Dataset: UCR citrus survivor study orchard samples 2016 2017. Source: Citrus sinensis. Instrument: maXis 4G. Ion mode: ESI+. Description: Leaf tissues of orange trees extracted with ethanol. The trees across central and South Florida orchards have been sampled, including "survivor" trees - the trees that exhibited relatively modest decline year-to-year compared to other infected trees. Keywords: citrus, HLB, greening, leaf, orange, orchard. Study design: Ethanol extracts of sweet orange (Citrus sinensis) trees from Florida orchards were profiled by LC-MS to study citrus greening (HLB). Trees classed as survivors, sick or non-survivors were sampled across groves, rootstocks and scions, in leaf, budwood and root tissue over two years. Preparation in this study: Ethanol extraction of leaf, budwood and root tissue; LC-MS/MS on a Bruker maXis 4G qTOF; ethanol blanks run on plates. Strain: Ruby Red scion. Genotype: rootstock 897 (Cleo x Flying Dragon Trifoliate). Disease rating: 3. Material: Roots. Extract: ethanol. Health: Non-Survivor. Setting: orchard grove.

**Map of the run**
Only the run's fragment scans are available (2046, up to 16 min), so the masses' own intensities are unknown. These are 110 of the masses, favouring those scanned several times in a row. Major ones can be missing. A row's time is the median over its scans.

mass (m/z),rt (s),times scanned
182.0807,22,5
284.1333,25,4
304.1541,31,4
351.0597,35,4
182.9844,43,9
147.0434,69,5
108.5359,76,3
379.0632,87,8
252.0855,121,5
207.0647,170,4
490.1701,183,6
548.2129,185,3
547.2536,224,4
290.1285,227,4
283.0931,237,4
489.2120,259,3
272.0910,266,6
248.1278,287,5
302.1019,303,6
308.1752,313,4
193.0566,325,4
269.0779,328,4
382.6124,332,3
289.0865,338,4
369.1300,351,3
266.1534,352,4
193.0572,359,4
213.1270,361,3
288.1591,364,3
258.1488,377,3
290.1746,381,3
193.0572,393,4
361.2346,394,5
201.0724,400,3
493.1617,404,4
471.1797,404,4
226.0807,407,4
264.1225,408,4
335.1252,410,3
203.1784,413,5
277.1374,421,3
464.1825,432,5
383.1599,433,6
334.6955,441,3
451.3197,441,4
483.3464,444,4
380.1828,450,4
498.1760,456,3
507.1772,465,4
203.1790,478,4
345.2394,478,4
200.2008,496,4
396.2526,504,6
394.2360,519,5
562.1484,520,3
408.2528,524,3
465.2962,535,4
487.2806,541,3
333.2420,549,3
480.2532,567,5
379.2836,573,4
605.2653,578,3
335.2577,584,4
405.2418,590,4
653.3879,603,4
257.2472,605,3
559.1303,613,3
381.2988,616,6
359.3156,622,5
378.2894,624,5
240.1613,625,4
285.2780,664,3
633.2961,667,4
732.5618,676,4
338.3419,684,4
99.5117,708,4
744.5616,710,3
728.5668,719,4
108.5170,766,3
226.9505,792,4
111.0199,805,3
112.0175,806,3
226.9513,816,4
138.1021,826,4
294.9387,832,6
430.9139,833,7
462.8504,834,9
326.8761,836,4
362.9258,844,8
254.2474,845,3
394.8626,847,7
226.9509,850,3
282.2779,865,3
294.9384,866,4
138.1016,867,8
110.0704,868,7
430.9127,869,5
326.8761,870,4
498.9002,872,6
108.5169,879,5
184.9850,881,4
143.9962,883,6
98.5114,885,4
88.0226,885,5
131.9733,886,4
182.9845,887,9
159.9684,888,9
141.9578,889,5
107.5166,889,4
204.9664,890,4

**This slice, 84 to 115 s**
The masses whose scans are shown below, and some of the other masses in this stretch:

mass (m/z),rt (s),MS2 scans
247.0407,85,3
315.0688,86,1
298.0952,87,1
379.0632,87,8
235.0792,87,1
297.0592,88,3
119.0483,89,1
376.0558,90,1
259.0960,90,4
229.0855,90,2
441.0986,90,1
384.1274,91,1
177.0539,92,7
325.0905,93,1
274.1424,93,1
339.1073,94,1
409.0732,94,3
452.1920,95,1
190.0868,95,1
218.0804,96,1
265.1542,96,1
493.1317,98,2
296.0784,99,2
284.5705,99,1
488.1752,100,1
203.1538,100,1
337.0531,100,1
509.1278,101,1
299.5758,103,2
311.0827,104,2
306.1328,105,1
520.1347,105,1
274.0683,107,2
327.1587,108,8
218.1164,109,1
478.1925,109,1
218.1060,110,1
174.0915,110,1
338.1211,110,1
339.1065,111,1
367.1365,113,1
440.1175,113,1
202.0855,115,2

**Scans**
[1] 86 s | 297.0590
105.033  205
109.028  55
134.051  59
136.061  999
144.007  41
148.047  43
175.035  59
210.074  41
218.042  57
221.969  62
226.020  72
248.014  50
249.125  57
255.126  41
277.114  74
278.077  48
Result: Best ion formula, uncertain: C13H13O8+. This scan alone may not settle the call. Much of the strong signal is not assigned to this ion.

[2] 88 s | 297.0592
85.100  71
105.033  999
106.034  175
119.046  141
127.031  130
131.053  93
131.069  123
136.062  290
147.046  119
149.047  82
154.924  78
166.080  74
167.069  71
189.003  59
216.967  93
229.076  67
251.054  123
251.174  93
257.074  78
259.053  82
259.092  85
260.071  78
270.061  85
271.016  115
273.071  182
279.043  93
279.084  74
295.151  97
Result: Best ion formula, uncertain: C13H13O8+. This scan alone may not settle the call.

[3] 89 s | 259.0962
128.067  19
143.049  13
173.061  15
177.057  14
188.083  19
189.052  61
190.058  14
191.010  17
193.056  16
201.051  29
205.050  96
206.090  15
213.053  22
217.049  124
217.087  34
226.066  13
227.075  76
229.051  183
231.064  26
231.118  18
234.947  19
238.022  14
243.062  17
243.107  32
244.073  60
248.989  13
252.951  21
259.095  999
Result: Likely formula C15H14O4 ([M+H]+, ion C15H15O4+).

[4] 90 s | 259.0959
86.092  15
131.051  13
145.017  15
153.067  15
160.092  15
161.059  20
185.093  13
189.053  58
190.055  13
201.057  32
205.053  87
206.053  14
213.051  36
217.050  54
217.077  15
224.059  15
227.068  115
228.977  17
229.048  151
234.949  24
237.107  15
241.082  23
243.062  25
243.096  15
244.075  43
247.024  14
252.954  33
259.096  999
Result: Likely formula C15H14O4 ([M+H]+, ion C15H15O4+). (p = 0.88).
Peak assignments:
  161.059 C10H9O2+ loss of C5H6O2
  189.053 C11H9O3+ loss of C4H6O
  217.050 C12H9O4+ loss of C3H6
  227.068 C14H11O3+ loss of CH4O
  229.048 C13H9O4+ loss of C2H6
  259.096 C15H15O4+ (precursor)
Candidates for C15H14O4 [M+H]+, with the chance of each:
  0.11 Xanthoxyletin, COc1c2c(cc3oc(=O)ccc13)OC(C)(C)C=C2
  0.03 Alloxanthoxyletin, COc1cc2oc(=O)ccc2c2c1C=CC(C)(C)O2
  0.03 Luvangetin, COc1c2c(cc3ccc(=O)oc13)C=CC(C)(C)O2
  0.83 none of these

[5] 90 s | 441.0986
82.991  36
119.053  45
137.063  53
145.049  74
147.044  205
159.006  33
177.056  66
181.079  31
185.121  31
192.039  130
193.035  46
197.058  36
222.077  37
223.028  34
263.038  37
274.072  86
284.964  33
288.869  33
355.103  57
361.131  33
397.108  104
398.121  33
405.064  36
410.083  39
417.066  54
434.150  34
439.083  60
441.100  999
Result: Losses from the precursor: CO2 to 397.108. Ranked ion formulas (unconfirmed): C15H25N2O9S2+ 0.10. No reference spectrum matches.

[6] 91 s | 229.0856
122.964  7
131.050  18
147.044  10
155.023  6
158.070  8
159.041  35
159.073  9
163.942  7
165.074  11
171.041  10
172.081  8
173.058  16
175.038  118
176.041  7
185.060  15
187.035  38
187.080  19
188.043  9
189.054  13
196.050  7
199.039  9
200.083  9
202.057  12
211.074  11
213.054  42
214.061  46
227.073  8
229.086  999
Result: Likely formula C14H12O3 ([M+H]+, ion C14H13O3+). (p = 0.94).
Peak assignments:
  131.050 C9H7O+ loss of C5H6O2
  147.044 C9H7O2+ loss of C5H6O
  173.058 C11H9O2+ loss of C3H4O
  175.038 C10H7O3+ loss of C4H6
  185.060 C12H9O2+ loss of C2H4O
  189.054 C11H9O3+ loss of C3H4
  199.039 C12H7O3+ loss of C2H6
  211.074 C14H11O2+ loss of H2O
  213.054 C13H9O3+ loss of CH4
  229.086 C14H13O3+ (precursor)
Candidates for C14H12O3 [M+H]+, with the chance of each:
  0.19 Seselin, CC1(C)C=Cc2c(ccc3ccc(=O)oc23)O1
  0.11 Xanthyletin, CC1(C)C=Cc2cc3ccc(=O)oc3cc2O1
  0.70 none of these

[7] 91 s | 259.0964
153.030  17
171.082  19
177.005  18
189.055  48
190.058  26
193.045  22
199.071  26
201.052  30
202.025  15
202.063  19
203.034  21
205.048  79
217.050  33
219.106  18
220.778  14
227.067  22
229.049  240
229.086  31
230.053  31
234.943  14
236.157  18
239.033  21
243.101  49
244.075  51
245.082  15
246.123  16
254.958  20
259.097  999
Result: Ion formula C15H15O4+; adduct and structure open. (p = 1.00).
Peak assignments:
  189.055 C11H9O3+ loss of C4H6O
  201.052 C12H9O3+ loss of C3H6O
  203.034 C11H7O4+ loss of C4H8
  205.048 C11H9O4+ loss of C4H6
  217.050 C12H9O4+ loss of C3H6
  229.049 C13H9O4+ loss of C2H6
  229.086 C14H13O3+ loss of CH2O
  259.097 C15H15O4+ (precursor)
Candidates for C15H14O4 [M+H]+, with the chance of each:
  0.10 5-Methoxyseselin, COc1cc2c(c3oc(=O)ccc13)C=CC(C)(C)O2
  0.04 Alloxanthoxyletin, COc1cc2oc(=O)ccc2c2c1C=CC(C)(C)O2
  0.86 none of these

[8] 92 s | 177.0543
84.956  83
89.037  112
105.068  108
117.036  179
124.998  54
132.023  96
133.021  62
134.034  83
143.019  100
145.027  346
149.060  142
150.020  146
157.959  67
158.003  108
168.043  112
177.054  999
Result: Likely formula C10H8O3 ([M+H]+, ion C10H9O3+).

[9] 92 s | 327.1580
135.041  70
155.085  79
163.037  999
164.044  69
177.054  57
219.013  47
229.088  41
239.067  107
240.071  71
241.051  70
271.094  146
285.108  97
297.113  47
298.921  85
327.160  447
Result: Likely formula C20H22O4 ([M+H]+, ion C20H23O4+). (p = 0.74).
Peak assignments:
  155.085 C12H11+
  163.037 C9H7O3+
  177.054 C10H9O3+
  271.094 C16H15O4+ loss of C4H8
  297.113 C18H17O4+ loss of C2H6
  327.160 C20H23O4+ (precursor)

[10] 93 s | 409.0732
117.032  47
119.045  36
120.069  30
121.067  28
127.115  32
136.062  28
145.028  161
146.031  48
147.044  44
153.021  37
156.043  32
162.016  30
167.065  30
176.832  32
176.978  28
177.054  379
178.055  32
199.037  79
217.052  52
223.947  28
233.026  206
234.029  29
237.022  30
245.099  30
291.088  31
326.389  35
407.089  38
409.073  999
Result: Tentatively O-Feruloylgalactaric acid, COc1cc(C=CC(=O)OC(C(=O)O)C(O)C(O)C(O)C(=O)O)ccc1O or a related isomer (C16H18O11, [M+Na]+). (p = 0.51).
Peak assignments:
  119.045 C6H8NaO+
  145.028 C9H5O2+
  147.044 C9H7O2+
  177.054 C10H9O3+
  291.088 C15H15O6+
  409.073 C16H18NaO11+ (precursor)
Candidates for C16H18O11 [M+Na]+, with the chance of each:
  0.21 O-Feruloylgalactaric acid, COc1cc(C=CC(=O)OC(C(=O)O)C(O)C(O)C(O)C(=O)O)ccc1O
  0.79 none of these

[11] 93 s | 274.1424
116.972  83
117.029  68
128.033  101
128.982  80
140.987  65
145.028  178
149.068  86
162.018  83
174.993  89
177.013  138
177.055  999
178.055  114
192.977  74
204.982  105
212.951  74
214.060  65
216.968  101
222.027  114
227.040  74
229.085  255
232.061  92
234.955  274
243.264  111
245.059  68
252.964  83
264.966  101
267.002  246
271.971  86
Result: Likely formula C16H19NO3 ([M+H]+, ion C16H20NO3+). This scan alone may not settle the call. (p = 0.78).
Peak assignments:
  128.033 C5H6NO3+
  145.028 C9H5O2+
  177.055 C10H9O3+ loss of C6H11N
  229.085 C14H13O3+ loss of C2H7N

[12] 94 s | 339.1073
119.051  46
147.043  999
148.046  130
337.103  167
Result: Likely formula C16H18O8 ([M+H]+, ion C16H19O8+). (p = 0.96).
Peak assignments:
  147.043 C9H7O2+
Candidates for C16H18O8 [M+H]+, with the chance of each:
  0.26 O=C(C=Cc1ccc(O)cc1)OC1CC(O)(C(=O)O)CC(O)C1O
  0.15 4-P-Coumaroylquinic acid, O=C(C=Cc1ccc(O)cc1)OC1C(O)CC(O)(C(=O)O)CC1O
  0.05 O=C(C=Cc1ccc(O)cc1)OC1(C(=O)O)CC(O)C(O)C(O)C1
  0.04 O=C(C=Cc1ccc(O)cc1)OC(=O)C1(O)CC(O)C(O)C(O)C1
  0.50 none of these

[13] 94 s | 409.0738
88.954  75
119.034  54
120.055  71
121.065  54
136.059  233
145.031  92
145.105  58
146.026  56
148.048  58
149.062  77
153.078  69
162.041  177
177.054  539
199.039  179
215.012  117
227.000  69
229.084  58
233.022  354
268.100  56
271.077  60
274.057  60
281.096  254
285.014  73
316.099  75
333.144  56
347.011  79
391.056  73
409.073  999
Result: Best ion formula, uncertain: C16H18NaO11+. This scan alone may not settle the call.

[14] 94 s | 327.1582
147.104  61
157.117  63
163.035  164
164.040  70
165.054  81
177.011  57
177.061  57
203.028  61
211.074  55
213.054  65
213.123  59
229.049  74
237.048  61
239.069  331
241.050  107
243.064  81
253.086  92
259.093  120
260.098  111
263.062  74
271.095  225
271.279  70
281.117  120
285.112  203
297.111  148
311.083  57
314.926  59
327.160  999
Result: Ion formula C20H23O4+; adduct and structure open. (p = 0.97).
Peak assignments:
  165.054 C9H9O3+
  211.074 C14H11O2+
  213.054 C13H9O3+
  229.049 C13H9O4+ loss of C7H14
  239.069 C15H11O3+ loss of C5H12O
  241.050 C14H9O4+ loss of C6H14
  243.064 C14H11O4+ loss of C6H12
  253.086 C16H13O3+ loss of C4H10O
  259.093 C15H15O4+ loss of C5H8
  271.095 C16H15O4+ loss of C4H8
  281.117 C18H17O3+ loss of C2H6O
  285.112 C17H17O4+ loss of C3H6
  297.111 C18H17O4+ loss of C2H6
  327.160 C20H23O4+ (precursor)
Candidates for C20H22O4 [M+H]+, with the chance of each:
  0.32 Dentatin, C=CC(C)(C)c1c2c(c(OC)c3ccc(=O)oc13)C=CC(C)(C)O2
  0.07 Pulverochromenol, CC(C)=CCc1c2c(cc3c(=O)cc(CO)oc13)C=CC(C)(C)O2
  0.61 none of these

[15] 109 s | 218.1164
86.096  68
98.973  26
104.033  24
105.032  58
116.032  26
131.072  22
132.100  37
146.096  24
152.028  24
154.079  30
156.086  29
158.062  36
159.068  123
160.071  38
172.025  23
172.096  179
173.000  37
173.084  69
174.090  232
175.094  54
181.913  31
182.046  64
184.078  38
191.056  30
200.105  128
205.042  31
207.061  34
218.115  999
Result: Best ion formula, uncertain: C13H16NO2+.

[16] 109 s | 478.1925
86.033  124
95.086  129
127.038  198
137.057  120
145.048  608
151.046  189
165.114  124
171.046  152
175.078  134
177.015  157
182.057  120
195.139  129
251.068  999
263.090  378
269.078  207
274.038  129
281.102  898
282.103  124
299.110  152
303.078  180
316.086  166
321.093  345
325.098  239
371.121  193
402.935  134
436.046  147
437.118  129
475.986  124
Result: Best ion formula, uncertain: C20H32NO12+. (p = 0.82).
Peak assignments:
  95.086 C7H11+
  127.038 C6H7O3+
  145.048 C6H9O4+
  251.068 C16H11O3+
  274.038 C6H12NO11+
  281.102 C14H17O6+
  299.110 C14H19O7+
  316.086 C9H18NO11+

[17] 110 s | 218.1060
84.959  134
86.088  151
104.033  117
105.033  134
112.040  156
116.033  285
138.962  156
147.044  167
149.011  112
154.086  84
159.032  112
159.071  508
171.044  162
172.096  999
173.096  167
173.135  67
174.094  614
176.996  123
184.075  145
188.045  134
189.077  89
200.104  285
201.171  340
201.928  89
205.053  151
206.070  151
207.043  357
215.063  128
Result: Losses from the precursor: C3H9N to 159.032. Formula: undetermined. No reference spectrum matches.

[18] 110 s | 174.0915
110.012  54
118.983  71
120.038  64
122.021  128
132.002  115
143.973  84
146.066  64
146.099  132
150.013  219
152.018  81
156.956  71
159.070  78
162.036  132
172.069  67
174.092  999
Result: Best ion formula, uncertain: C11H12NO+. This scan alone may not settle the call.

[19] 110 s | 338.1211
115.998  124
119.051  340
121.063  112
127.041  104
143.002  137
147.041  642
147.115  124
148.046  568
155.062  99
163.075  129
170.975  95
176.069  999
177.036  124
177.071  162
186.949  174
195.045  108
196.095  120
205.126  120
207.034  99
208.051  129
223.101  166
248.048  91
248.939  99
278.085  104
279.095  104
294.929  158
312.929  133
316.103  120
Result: Best ion formula, uncertain: C16H20NO7+. This scan alone may not settle the call.

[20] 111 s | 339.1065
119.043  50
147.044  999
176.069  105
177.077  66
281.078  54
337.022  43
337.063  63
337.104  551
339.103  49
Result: Likely formula C16H18O8 ([M+H]+, ion C16H19O8+). This scan alone may not settle the call. (p = 0.91).
Peak assignments:
  147.044 C9H7O2+
  339.103 C16H19O8+ (precursor)
Candidates for C16H18O8 [M+H]+, with the chance of each:
  0.23 O=C(C=Cc1ccc(O)cc1)OC1CC(O)(C(=O)O)CC(O)C1O
  0.13 4-P-Coumaroylquinic acid, O=C(C=Cc1ccc(O)cc1)OC1C(O)CC(O)(C(=O)O)CC1O
  0.04 O=C(C=Cc1ccc(O)cc1)OC1(C(=O)O)CC(O)C(O)C(O)C1
  0.04 O=C(C=Cc1ccc(O)cc1)OC(=O)C1(O)CC(O)C(O)C(O)C1
  0.56 none of these

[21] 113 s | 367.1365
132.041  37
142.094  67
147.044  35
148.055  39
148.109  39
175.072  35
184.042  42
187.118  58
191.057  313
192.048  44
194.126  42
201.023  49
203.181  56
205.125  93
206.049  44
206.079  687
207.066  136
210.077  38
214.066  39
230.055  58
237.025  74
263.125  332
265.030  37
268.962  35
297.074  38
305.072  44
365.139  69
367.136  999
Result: Best ion formula, uncertain: C16H24NaO8+. This scan alone may not settle the call. (p = 0.82).
Peak assignments:
  147.044 C9H7O2+
  175.072 C9H12NaO2+
  265.030 C10H10NaO7+
  367.136 C16H24NaO8+ (precursor)

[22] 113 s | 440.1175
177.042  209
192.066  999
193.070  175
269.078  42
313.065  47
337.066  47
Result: Likely formula C19H21NO11 ([M+H]+, ion C19H22NO11+). (p = 0.79).
Peak assignments:
  192.066 C10H10NO3+
  269.078 C16H13O4+

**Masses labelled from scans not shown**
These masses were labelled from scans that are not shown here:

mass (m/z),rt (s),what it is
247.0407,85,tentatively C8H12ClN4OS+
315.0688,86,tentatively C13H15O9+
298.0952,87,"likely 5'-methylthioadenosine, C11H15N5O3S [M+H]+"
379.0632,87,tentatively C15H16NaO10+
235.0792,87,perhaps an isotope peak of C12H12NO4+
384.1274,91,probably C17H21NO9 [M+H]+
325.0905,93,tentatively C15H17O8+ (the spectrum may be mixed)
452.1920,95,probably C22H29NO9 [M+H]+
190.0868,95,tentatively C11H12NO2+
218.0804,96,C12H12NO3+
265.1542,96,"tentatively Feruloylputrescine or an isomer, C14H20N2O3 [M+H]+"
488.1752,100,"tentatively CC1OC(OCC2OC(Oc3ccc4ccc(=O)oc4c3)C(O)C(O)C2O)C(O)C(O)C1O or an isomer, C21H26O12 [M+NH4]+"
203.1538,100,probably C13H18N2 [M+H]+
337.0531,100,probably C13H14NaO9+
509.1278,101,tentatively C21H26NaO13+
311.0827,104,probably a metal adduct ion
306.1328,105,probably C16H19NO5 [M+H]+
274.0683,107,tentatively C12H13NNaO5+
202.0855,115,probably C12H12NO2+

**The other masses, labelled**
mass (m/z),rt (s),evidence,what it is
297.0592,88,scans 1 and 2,tentatively C13H13O8+ (the spectrum may be mixed)
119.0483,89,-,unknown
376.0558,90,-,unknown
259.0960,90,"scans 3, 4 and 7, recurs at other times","probably C15H14O4 [M+H]+ (perhaps background, or a peak's tail)"
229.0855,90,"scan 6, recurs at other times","probably C14H12O3 [M+H]+ (perhaps background, or a peak's tail)"
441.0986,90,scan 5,unknown
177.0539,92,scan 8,probably C10H8O3 [M+H]+
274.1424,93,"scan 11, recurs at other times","probably C16H19NO3 [M+H]+ (perhaps background, or a peak's tail)"
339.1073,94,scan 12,probably C16H18O8 [M+H]+
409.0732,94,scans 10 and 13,"tentatively O-Feruloylgalactaric acid or an isomer, C16H18O11 [M+Na]+"
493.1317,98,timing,probably [M+Na]+ of the molecule that gives 488.1752 (C21H26O12)
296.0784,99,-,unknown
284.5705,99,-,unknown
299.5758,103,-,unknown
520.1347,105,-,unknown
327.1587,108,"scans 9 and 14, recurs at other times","probably C20H22O4 [M+H]+ (perhaps background, or a peak's tail)"
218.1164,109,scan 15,tentatively C13H16NO2+
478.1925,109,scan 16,tentatively C20H32NO12+
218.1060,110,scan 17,unknown
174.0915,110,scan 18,tentatively C11H12NO+
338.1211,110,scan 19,tentatively C16H20NO7+
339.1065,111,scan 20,probably C16H18O8 [M+H]+
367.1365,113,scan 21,tentatively C16H24NaO8+
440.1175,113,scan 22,probably C19H21NO11 [M+H]+

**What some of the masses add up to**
- At 100 s, 2 masses probably come from one molecule, tentatively CC1OC(OCC2OC(Oc3ccc4ccc(=O)oc4c3)C(O)C(O)C2O)C(O)C(O)C1O or an isomer (C21H26O12): 488.1752 [M+NH4]+ and 493.1317 [M+Na]+.